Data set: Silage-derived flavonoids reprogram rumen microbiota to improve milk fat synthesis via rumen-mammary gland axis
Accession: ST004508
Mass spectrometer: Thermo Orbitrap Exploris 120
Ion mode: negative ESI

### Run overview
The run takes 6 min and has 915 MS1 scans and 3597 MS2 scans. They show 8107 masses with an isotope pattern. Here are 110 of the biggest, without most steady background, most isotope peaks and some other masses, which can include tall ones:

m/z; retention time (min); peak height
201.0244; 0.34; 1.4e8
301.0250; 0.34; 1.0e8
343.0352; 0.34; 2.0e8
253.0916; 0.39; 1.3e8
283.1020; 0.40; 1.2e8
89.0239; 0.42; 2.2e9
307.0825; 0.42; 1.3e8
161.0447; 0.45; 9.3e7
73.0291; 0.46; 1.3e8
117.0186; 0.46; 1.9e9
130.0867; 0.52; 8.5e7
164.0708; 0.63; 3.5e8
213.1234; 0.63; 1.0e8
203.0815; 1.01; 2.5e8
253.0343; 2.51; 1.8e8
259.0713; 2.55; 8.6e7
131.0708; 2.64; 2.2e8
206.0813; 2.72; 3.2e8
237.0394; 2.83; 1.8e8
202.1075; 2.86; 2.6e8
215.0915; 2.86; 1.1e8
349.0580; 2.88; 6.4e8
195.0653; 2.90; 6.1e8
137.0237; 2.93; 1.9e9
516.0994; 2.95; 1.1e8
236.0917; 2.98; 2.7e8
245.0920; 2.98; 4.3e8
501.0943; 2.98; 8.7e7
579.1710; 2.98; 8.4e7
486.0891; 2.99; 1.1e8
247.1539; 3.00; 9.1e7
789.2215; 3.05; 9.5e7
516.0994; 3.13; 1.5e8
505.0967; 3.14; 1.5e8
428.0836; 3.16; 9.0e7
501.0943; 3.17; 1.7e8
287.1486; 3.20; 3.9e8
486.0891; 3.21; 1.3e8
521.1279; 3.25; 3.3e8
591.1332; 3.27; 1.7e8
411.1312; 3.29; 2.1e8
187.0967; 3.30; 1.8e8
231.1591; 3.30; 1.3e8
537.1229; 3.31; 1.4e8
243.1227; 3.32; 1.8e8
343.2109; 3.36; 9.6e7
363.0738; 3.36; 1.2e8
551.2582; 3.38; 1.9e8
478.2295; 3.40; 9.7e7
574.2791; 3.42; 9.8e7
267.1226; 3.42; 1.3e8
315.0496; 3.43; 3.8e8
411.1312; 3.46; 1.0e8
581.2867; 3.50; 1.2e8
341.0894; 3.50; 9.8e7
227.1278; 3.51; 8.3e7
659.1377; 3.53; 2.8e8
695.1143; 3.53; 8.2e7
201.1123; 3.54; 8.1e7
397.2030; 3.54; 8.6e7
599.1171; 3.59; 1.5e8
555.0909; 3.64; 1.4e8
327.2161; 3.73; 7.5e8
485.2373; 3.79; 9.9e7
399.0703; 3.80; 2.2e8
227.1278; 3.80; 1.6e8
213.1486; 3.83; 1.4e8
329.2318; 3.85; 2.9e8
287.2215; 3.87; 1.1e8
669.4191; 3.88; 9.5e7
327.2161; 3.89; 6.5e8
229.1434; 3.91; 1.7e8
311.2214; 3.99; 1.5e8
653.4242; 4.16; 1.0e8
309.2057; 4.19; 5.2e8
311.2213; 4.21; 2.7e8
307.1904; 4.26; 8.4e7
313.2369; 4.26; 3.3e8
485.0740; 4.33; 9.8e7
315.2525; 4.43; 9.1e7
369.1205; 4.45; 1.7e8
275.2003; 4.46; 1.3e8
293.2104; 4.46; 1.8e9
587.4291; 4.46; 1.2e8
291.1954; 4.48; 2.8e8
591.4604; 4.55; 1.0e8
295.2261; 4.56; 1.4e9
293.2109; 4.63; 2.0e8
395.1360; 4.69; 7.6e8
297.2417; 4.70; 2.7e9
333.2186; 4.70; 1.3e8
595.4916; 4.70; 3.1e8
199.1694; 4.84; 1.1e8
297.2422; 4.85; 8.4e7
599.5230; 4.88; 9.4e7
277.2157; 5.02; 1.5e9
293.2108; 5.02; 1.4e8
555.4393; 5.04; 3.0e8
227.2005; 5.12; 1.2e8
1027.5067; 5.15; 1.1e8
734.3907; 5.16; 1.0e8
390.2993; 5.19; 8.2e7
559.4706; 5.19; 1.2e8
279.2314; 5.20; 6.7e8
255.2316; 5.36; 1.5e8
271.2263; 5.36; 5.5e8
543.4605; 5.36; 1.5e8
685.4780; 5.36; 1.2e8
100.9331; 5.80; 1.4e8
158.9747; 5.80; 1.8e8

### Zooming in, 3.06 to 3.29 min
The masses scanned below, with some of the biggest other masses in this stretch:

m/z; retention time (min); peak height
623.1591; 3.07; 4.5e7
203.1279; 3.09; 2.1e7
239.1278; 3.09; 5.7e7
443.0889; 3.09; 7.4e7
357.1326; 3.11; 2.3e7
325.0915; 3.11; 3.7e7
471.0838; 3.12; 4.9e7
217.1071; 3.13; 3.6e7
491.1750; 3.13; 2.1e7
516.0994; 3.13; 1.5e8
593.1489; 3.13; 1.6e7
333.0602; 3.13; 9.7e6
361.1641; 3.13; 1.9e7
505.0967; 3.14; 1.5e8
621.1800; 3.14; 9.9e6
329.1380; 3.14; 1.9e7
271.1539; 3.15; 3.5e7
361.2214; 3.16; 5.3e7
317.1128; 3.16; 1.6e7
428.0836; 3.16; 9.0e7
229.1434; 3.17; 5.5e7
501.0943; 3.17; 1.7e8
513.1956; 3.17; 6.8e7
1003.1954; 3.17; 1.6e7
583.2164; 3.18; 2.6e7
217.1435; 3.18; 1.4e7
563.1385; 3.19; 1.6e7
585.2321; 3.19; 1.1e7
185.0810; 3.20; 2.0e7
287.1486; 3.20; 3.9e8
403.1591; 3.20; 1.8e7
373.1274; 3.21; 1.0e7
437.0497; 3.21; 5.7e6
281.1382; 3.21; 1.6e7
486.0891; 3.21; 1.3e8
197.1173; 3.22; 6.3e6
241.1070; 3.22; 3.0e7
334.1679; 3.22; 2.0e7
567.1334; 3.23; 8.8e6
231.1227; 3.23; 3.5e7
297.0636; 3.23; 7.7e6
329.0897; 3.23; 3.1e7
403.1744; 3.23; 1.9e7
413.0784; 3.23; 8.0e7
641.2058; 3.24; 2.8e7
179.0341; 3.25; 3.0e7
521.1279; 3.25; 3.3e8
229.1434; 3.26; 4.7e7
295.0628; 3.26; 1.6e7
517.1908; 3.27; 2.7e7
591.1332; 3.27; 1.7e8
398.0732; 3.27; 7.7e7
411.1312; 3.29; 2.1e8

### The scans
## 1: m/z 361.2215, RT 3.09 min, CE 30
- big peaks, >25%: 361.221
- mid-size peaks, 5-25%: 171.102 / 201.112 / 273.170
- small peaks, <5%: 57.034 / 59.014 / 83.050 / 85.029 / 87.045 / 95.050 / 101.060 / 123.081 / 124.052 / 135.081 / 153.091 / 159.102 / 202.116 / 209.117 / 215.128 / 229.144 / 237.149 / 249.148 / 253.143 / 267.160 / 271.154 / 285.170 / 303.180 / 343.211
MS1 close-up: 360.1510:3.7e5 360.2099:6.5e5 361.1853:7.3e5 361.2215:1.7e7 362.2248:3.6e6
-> Likely formula C18H34O7 ([M-H]-, ion C18H33O7-). (p = 0.98).
Peak formulas, by exact mass:
- 57.034 C3H5O-
- 59.014 C2H3O2-
- 83.050 C5H7O-
- 85.029 C4H5O2-
- 87.045 C4H7O2-
- 95.050 C6H7O-
- 101.060 C5H9O2-
- 123.081 C8H11O-
- 135.081 C9H11O-
- 153.091 C9H13O2-
- 159.102 C8H15O3-
- 171.102 C9H15O3- (loss of C9H18O4)
- 201.112 C10H17O4- (loss of C8H16O3)
- 215.128 C11H19O4- (loss of C7H14O3)
- 229.144 C12H21O4- (loss of C6H12O3)
- 249.148 C15H21O3-
- 271.154 C14H23O5- (loss of C4H10O2)
- 273.170 C14H25O5- (loss of C4H8O2)
- 285.170 C15H25O5- (loss of C3H8O2)
- 303.180 C15H27O6- (loss of C3H6O)
- 343.211 C18H31O6- (loss of H2O)
- 361.221 precursor

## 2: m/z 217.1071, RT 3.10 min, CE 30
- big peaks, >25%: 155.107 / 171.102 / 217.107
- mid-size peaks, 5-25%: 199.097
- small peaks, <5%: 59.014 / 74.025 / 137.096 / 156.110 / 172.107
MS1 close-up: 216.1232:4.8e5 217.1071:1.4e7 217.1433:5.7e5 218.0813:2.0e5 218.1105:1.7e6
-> Composition C10H17O5-; not identified further. (p = 1.00).
Peak formulas, by exact mass:
- 137.096 C9H13O- (loss of CH4O4)
- 155.107 C9H15O2- (loss of CH2O3)
- 171.102 C9H15O3- (loss of CH2O2)
- 199.097 C10H15O4- (loss of H2O)
- 217.107 precursor

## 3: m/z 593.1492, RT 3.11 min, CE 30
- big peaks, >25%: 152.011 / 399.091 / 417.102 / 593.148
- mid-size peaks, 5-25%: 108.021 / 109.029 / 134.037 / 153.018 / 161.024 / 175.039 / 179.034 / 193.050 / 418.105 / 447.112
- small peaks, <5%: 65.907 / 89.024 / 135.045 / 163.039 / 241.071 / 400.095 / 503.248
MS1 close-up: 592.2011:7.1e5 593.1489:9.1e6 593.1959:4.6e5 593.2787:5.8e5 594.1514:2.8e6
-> Likely formula C27H30O15 ([M-H]-, ion C27H29O15-). (p = 0.93). Class: Organooxygen compounds.
Peak formulas, by exact mass:
- 109.029 C6H5O2-
- 135.045 C8H7O2-
- 152.011 C7H4O4-•
- 153.018 C7H5O4-
- 161.024 C9H5O3-
- 175.039 C10H7O3-
- 179.034 C9H7O4-
- 193.050 C10H9O4-
- 399.091 C17H19O11- (loss of C10H10O4)
- 417.102 C17H21O12- (loss of C10H8O3)
- 447.112 C18H23O13- (loss of C9H6O2)
- 593.148 precursor
Candidates for C27H30O15 [M-H]-, with the chance of each:
- COc1cc(C=CC(=O)OCC2(O)COC(OC3C(Oc4ccc(O)c(C(=O)O)c4)OCC(O)C3O)C2O)ccc1O (in silico) (0.10)
- something else (0.90)

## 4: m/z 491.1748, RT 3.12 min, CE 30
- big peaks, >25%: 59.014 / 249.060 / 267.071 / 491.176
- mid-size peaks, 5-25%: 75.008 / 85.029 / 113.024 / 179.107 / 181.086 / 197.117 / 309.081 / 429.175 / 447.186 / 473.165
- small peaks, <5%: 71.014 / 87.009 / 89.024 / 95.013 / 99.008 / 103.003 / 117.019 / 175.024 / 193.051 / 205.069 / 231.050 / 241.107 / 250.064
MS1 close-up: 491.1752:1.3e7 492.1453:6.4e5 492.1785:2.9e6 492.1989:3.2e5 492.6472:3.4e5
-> Likely formula C21H32O13 ([M-H]-, ion C21H31O13-). (p = 0.99).
Peak formulas, by exact mass:
- 59.014 C2H3O2-
- 71.014 C3H3O2-
- 75.008 C2H3O3-
- 85.029 C4H5O2-
- 87.009 C3H3O3-
- 89.024 C3H5O3-
- 95.013 C5H3O2-
- 99.008 C4H3O3-
- 113.024 C5H5O3-
- 175.024 C6H7O6-
- 179.107 C11H15O2-
- 181.086 C10H13O3-
- 197.117 C11H17O3-
- 231.050 C9H11O7-
- 241.107 C12H17O5-
- 249.060 C9H13O8-
- 267.071 C9H15O9-
- 309.081 C11H17O10- (loss of C10H14O3)
- 429.175 C20H29O10- (loss of CH2O3)
- 447.186 C20H31O11- (loss of CO2)
- 473.165 C21H29O12- (loss of H2O)
- 491.176 precursor

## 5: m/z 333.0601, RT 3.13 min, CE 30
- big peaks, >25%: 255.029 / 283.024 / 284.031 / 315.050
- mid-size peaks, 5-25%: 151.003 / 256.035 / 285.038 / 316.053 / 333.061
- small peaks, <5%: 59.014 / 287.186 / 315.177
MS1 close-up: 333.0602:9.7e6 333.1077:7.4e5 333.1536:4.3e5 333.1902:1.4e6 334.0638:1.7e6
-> Likely formula C16H14O8 ([M-H]-, ion C16H13O8-). (p = 0.92).
Peak formulas, by exact mass:
- 284.031 C15H8O6-•
- 315.050 C16H11O7- (loss of H2O)
- 333.061 precursor
Candidates for C16H14O8 [M-H]-, with the chance of each:
- COC1(c2ccc(O)cc2)Oc2cc(O)cc(O)c2C(=O)C1(O)O (0.12)
- COC1(O)C(=O)c2c(O)cc(O)cc2OC1(O)c1ccc(O)cc1 (in silico) (0.07)
- COC1(O)C(=O)c2c(O)cc(O)cc2OC1c1ccc(O)c(O)c1 (0.03)
- COC(c1ccc(O)c(O)c1)C1(O)Oc2cc(O)cc(O)c2C1=O (in silico) (0.03)
- something else (0.75)

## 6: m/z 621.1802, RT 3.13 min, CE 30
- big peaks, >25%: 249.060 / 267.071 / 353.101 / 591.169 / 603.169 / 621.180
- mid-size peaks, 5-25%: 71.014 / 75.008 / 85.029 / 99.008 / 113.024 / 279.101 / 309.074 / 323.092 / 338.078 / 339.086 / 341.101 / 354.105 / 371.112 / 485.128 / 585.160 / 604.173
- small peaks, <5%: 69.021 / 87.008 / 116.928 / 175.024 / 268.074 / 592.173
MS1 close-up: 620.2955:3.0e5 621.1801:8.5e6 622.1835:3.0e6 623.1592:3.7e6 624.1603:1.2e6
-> Composition C29H33O15-; not identified further. (p = 1.00).
Peak formulas, by exact mass:
- 71.014 C3H3O2-
- 75.008 C2H3O3-
- 85.029 C4H5O2-
- 87.008 C3H3O3-
- 99.008 C4H3O3-
- 113.024 C5H5O3-
- 175.024 C6H7O6-
- 249.060 C9H13O8-
- 267.071 C9H15O9-
- 279.101 C18H15O3-
- 323.092 C19H15O5-
- 338.078 C19H14O6-•
- 339.086 C19H15O6-
- 341.101 C19H17O6-
- 353.101 C20H17O6-
- 371.112 C20H19O7-
- 485.128 C21H25O13- (loss of C8H8O2)
- 585.160 C29H29O13- (loss of 2 H2O)
- 591.169 C28H31O14- (loss of CH2O)
- 603.169 C29H31O14- (loss of H2O)
- 621.180 precursor

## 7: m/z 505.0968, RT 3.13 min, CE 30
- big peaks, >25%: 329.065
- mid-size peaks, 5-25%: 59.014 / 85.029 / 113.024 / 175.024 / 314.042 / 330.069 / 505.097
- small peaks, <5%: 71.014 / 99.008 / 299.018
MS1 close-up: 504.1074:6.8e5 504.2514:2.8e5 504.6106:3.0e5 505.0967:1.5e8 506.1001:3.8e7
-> Composition C23H21O13-; not identified further. (p = 1.00). Class: Flavonoids.
Peak formulas, by exact mass:
- 59.014 C2H3O2-
- 85.029 C4H5O2-
- 99.008 C4H3O3-
- 113.024 C5H5O3-
- 175.024 C6H7O6-
- 314.042 C16H10O7-•
- 329.065 C17H13O7- (loss of C6H8O6)
- 505.097 precursor

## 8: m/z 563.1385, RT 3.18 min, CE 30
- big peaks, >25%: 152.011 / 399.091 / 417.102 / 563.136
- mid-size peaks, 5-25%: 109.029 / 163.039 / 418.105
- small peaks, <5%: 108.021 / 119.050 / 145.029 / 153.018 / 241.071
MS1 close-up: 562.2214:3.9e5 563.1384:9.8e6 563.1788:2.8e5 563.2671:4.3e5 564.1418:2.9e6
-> Likely formula C26H28O14 ([M-H]-, ion C26H27O14-). (p = 1.00). Class: Organooxygen compounds.
Peak formulas, by exact mass:
- 109.029 C6H5O2-
- 145.029 C9H5O2-
- 152.011 C7H4O4-•
- 153.018 C7H5O4-
- 163.039 C9H7O3-
- 399.091 C17H19O11- (loss of C9H8O3)
- 417.102 C17H21O12- (loss of C9H6O2)
- 563.136 precursor
Candidates for C26H28O14 [M-H]-, with the chance of each:
- O=C(C=Cc1ccc(O)cc1)OCC1(O)COC(OC2C(Oc3ccc(O)c(C(=O)O)c3)OCC(O)C2O)C1O (in silico) (0.19)
- O=C(C=Cc1ccc(O)cc1)OC1(CO)COC(OC2C(Oc3ccc(O)c(C(=O)O)c3)OCC(O)C2O)C1O (in silico) (0.03)
- something else (0.78)

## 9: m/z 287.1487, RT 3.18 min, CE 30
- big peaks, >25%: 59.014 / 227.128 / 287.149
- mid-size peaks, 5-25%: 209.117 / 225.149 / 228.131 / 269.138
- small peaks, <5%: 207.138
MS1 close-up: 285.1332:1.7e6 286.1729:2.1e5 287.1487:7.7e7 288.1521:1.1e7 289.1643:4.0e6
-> Composition C14H23O6-; not identified further. (p = 1.00).
Peak formulas, by exact mass:
- 59.014 C2H3O2-
- 207.138 C13H19O2- (loss of CH4O4)
- 209.117 C12H17O3- (loss of C2H6O3)
- 225.149 C13H21O3- (loss of CH2O3)
- 227.128 C12H19O4- (loss of C2H4O2)
- 269.138 C14H21O5- (loss of H2O)
- 287.149 precursor

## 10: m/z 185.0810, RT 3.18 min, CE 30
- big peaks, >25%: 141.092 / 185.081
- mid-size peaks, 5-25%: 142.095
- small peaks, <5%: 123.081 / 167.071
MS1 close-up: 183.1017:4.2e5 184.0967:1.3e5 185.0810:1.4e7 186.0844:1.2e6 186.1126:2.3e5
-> Likely formula C9H14O4 ([M-H]-, ion C9H13O4-). (p = 0.99).
Peak formulas, by exact mass:
- 123.081 C8H11O- (loss of CH2O3)
- 141.092 C8H13O2- (loss of CO2)
- 185.081 precursor
Candidates for C9H14O4 [M-H]-, with the chance of each:
- 1,1-Cyclopentanediacetic acid, O=C(O)CC1(CC(=O)O)CCCC1 (0.16)
- 2-[3-(carboxymethyl)cyclopentyl]acetic acid, O=C(O)CC1CCC(CC(=O)O)C1 (0.03)
- something else (0.81)

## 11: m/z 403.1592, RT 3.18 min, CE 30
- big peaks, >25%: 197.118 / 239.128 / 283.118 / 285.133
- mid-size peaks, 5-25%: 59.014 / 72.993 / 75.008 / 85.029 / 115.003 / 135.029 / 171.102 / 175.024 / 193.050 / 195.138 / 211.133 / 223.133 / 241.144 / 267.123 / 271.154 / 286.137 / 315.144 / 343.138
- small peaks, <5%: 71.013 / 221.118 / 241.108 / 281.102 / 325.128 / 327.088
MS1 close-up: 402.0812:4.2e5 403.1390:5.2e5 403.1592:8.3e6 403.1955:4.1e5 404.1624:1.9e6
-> Composition C18H27O10-; not identified further. (p = 0.99).
Peak formulas, by exact mass:
- 59.014 C2H3O2-
- 71.013 C3H3O2-
- 72.993 C2HO3-
- 75.008 C2H3O3-
- 85.029 C4H5O2-
- 115.003 C4H3O4-
- 135.029 C4H7O5-
- 171.102 C9H15O3-
- 175.024 C6H7O6-
- 193.050 C10H9O4-
- 195.138 C12H19O2-
- 197.118 C11H17O3-
- 211.133 C12H19O3- (loss of C6H8O7)
- 221.118 C13H17O3- (loss of C5H10O7)
- 223.133 C13H19O3- (loss of C5H8O7)
- 239.128 C13H19O4- (loss of C5H8O6)
- 241.108 C12H17O5- (loss of C6H10O5)
- 241.144 C13H21O4- (loss of C5H6O6)
- 267.123 C14H19O5- (loss of C4H8O5)
- 271.154 C14H23O5- (loss of C4H4O5)
- 281.102 C14H17O6- (loss of C4H10O4)
- 283.118 C14H19O6- (loss of C4H8O4)
- 285.133 C14H21O6- (loss of C4H6O4)
- 315.144 C15H23O7- (loss of C3H4O3)
- 325.128 C16H21O7- (loss of C2H6O3)
- 343.138 C16H23O8- (loss of C2H4O2)

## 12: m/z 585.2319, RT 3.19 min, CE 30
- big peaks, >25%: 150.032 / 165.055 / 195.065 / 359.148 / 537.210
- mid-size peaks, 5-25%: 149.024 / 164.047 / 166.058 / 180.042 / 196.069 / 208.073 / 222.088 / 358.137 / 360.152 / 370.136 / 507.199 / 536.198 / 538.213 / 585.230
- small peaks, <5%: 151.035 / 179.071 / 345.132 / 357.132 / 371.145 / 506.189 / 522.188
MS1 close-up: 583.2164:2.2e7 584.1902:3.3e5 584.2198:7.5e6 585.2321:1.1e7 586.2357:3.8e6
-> Likely formula C31H38O11 ([M-H]-, ion C31H37O11-). (p = 0.99).
Peak formulas, by exact mass:
- 149.024 C8H5O3-
- 150.032 C8H6O3-•
- 165.055 C9H9O3-
- 195.065 C10H11O4-
- 357.132 C20H21O6-
- 359.148 C20H23O6-
- 507.199 C29H31O8- (loss of C2H6O3)
- 537.210 C30H33O9- (loss of CH4O2)
- 585.230 precursor

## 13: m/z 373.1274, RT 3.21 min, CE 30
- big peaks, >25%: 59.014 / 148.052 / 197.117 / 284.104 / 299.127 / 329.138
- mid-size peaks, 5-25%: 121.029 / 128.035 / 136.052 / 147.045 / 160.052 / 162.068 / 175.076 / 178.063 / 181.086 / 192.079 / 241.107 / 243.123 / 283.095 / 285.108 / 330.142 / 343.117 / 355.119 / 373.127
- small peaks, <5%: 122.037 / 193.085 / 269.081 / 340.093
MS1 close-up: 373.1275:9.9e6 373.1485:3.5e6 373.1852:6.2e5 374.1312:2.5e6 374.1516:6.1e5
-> Likely formula C20H22O7 ([M-H]-, ion C20H21O7-). (p = 1.00).
Peak formulas, by exact mass:
- 59.014 C2H3O2-
- 121.029 C7H5O2-
- 136.052 C8H8O2-•
- 147.045 C9H7O2-
- 148.052 C9H8O2-•
- 160.052 C10H8O2-•
- 175.076 C11H11O2- (loss of C9H10O5)
- 178.063 C10H10O3-•
- 181.086 C10H13O3- (loss of C10H8O4)
- 192.079 C11H12O3-•
- 241.107 C12H17O5- (loss of C8H4O2)
- 269.081 C16H13O4- (loss of C4H8O3)
- 284.104 C17H16O4-•
- 299.127 C18H19O4- (loss of C2H2O3)
- 329.138 C19H21O5- (loss of CO2)
- 343.117 C19H19O6- (loss of CH2O)
- 373.127 precursor
Candidates for C20H22O7 [M-H]-, with the chance of each:
- lariciresinoic acid, COc1cc(CC2COC(c3ccc(O)c(OC)c3)C2C(=O)O)ccc1O (0.07)
- isohydroxymatairesinol, COc1cc(CC2C(=O)OC(c3ccc(O)c(OC)c3)C2CO)ccc1O (0.06)
- something else (0.87)

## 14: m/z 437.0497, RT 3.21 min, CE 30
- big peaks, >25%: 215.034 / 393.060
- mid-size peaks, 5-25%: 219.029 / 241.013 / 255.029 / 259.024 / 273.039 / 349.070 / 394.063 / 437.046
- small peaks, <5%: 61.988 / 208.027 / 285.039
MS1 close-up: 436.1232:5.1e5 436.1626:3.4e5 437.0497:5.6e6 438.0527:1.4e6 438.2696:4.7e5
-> Likely formula C22H14O10 ([M-H]-, ion C22H13O10-). (p = 0.99).
Peak formulas, by exact mass:
- 215.034 C12H7O4-
- 219.029 C11H7O5-
- 259.024 C13H7O6- (loss of C9H6O4)
- 273.039 C14H9O6- (loss of C8H4O4)
- 285.039 C15H9O6- (loss of C7H4O4)
- 349.070 C20H13O6- (loss of C2O4)
- 393.060 C21H13O8- (loss of CO2)
- 437.046 precursor

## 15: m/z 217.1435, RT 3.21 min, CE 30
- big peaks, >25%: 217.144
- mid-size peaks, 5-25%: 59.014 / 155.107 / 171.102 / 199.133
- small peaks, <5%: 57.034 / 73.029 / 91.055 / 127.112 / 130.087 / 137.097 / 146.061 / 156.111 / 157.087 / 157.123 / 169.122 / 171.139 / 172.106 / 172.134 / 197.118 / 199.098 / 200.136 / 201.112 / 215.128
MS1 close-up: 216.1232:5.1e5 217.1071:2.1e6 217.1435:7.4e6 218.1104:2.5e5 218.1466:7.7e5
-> Composition C11H21O4-; not identified further. (p = 1.00). Class: Hydroxy acids and derivatives.
Peak formulas, by exact mass:
- 57.034 C3H5O- (loss of C8H16O3)
- 59.014 C2H3O2- (loss of C9H18O2)
- 73.029 C3H5O2- (loss of C8H16O2)
- 91.055 C7H7-
- 127.112 C8H15O- (loss of C3H6O3)
- 137.097 C9H13O-
- 155.107 C9H15O2- (loss of C2H6O2)
- 157.087 C8H13O3- (loss of C3H8O)
- 157.123 C9H17O2- (loss of C2H4O2)
- 169.122 C10H17O2- (loss of CH4O2)
- 171.102 C9H15O3- (loss of C2H6O)
- 171.139 C10H19O2- (loss of CH2O2)
- 199.133 C11H19O3- (loss of H2O)
- 201.112 C10H17O4- (loss of CH4)
- 217.144 precursor

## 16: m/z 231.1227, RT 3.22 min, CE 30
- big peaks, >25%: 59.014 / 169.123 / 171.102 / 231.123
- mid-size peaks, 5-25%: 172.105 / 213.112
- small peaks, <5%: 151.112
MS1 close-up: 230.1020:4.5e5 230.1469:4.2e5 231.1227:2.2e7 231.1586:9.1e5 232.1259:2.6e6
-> Composition C11H19O5-; not identified further. (p = 1.00). Class: Hydroxy acids and derivatives.
Peak formulas, by exact mass:
- 59.014 C2H3O2- (loss of C9H16O3)
- 169.123 C10H17O2- (loss of CH2O3)
- 171.102 C9H15O3- (loss of C2H4O2)
- 213.112 C11H17O4- (loss of H2O)
- 231.123 precursor

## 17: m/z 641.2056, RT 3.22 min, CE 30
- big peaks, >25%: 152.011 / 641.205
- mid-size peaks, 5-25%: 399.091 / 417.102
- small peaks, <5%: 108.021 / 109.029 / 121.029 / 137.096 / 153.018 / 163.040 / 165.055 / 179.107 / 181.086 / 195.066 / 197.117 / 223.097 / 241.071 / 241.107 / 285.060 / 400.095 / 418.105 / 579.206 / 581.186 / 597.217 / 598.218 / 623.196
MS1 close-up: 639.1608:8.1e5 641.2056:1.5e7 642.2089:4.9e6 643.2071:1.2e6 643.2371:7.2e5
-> Composition C29H37O16-; not identified further. (p = 0.99).
Peak formulas, by exact mass:
- 109.029 C6H5O2-
- 137.096 C9H13O-
- 152.011 C7H4O4-•
- 153.018 C7H5O4-
- 163.040 C9H7O3-
- 165.055 C9H9O3-
- 181.086 C10H13O3-
- 197.117 C11H17O3-
- 241.071 C11H13O6-
- 241.107 C12H17O5-
- 285.060 C12H13O8-
- 399.091 C17H19O11-
- 417.102 C17H21O12-
- 579.206 C28H35O13- (loss of CH2O3)
- 581.186 C27H33O14- (loss of C2H4O2)
- 597.217 C28H37O14- (loss of CO2)
- 623.196 C29H35O15- (loss of H2O)
- 641.205 precursor

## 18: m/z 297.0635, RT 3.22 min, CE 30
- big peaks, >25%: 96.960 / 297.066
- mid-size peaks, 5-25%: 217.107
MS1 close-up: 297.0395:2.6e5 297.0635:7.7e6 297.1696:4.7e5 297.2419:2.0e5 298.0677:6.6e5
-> Likely formula C10H18O8S ([M-H]-, ion C10H17O8S-). (p = 1.00).
Peak formulas, by exact mass:
- 96.960 HO4S-
- 217.107 C10H17O5- (loss of SO3)
- 297.066 precursor

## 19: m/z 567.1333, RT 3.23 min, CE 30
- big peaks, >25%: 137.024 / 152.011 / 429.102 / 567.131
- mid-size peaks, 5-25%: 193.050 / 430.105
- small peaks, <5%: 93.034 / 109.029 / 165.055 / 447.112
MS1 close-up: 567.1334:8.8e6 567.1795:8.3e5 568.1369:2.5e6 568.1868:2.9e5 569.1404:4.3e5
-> Composition C25H27O15-; not identified further. (p = 1.00).
Peak formulas, by exact mass:
- 93.034 C6H5O-
- 137.024 C7H5O3-
- 152.011 C7H4O4-•
- 193.050 C10H9O4-
- 429.102 C18H21O12- (loss of C7H6O3)
- 447.112 C18H23O13- (loss of C7H4O2)
- 567.131 precursor

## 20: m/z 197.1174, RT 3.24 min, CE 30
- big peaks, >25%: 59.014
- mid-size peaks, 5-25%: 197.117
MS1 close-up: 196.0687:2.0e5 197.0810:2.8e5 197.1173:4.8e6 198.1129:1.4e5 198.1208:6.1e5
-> Composition C11H17O3-; not identified further. Possibly formed in the source. (p = 0.99).
Peak formulas, by exact mass:
- 59.014 C2H3O2- (loss of C9H14O)
- 197.117 precursor

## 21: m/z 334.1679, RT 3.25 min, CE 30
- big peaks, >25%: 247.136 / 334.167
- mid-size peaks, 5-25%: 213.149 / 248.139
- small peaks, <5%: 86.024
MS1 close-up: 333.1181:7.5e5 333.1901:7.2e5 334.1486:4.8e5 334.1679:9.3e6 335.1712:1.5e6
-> Likely formula C15H29NO5S ([M-H]-, ion C15H28NO5S-). (p = 0.95). Class: Carboxylic acids and derivatives.
Peak formulas, by exact mass:
- 86.024 C3H4NO2-
- 213.149 C12H21O3- (loss of C3H7NO2S)
- 247.136 C12H23O3S- (loss of C3H5NO2)
- 334.167 precursor

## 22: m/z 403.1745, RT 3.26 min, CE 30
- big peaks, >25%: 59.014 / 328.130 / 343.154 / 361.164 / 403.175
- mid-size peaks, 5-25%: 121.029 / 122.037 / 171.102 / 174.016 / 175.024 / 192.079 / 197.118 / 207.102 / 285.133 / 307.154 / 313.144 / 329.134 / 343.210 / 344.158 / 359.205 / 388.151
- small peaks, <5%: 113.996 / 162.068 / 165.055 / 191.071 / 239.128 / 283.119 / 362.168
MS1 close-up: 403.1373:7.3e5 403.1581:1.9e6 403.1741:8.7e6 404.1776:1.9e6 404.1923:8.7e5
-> Composition C22H27O7-; not identified further. (p = 1.00).
Peak formulas, by exact mass:
- 59.014 C2H3O2-
- 121.029 C7H5O2-
- 171.102 C9H15O3-
- 174.016 C6H6O6-•
- 175.024 C6H7O6-
- 191.071 C11H11O3-
- 197.118 C11H17O3-
- 207.102 C12H15O3- (loss of C10H12O4)
- 239.128 C13H19O4- (loss of C9H8O3)
- 285.133 C14H21O6- (loss of C8H6O)
- 307.154 C17H23O5- (loss of C5H4O2)
- 313.144 C19H21O4- (loss of C3H6O3)
- 328.130 C19H20O5-•
- 343.154 C20H23O5- (loss of C2H4O2)
- 361.164 C20H25O6- (loss of C2H2O)
- 388.151 C21H24O7-•
- 403.175 precursor

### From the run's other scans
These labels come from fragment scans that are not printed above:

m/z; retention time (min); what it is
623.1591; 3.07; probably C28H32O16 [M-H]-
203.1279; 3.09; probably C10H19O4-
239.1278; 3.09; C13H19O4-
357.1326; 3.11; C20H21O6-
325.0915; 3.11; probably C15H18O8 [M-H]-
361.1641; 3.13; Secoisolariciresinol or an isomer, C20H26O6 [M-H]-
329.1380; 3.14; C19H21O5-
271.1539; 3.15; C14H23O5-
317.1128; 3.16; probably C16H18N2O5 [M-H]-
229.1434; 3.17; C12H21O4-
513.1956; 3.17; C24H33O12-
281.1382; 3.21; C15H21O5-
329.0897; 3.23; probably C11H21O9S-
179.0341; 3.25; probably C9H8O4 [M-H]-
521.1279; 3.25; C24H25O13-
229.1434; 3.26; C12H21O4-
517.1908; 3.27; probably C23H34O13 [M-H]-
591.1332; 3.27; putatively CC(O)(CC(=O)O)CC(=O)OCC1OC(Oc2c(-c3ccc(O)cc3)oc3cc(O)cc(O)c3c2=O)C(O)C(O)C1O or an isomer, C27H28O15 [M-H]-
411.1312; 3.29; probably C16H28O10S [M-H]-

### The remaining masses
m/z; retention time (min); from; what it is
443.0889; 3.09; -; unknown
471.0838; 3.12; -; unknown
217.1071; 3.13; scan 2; C10H17O5-
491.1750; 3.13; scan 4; probably C21H32O13 [M-H]-
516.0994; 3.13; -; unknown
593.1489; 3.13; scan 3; probably C27H30O15 [M-H]-
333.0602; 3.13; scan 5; probably C16H14O8 [M-H]-
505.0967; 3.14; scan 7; C23H21O13-
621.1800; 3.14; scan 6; C29H33O15-
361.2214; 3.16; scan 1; probably C18H34O7 [M-H]-
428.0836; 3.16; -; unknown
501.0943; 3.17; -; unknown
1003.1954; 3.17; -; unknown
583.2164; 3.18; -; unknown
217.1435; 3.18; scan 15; C11H21O4-
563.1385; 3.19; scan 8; probably C26H28O14 [M-H]-
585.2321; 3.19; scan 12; probably C31H38O11 [M-H]-
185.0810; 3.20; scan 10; probably C9H14O4 [M-H]-
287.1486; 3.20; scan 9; C14H23O6-
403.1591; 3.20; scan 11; C18H27O10-
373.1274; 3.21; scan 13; probably C20H22O7 [M-H]-
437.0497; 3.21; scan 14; probably C22H14O10 [M-H]-
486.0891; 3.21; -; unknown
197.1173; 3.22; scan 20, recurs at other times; C11H17O3- (perhaps background, or a peak's tail)
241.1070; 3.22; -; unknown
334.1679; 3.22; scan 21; probably C15H29NO5S [M-H]-
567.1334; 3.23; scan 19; C25H27O15-
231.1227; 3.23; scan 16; C11H19O5-
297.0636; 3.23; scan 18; probably C10H18O8S [M-H]-
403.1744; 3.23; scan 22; C22H27O7-
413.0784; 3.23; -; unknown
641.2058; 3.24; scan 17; C29H37O16-
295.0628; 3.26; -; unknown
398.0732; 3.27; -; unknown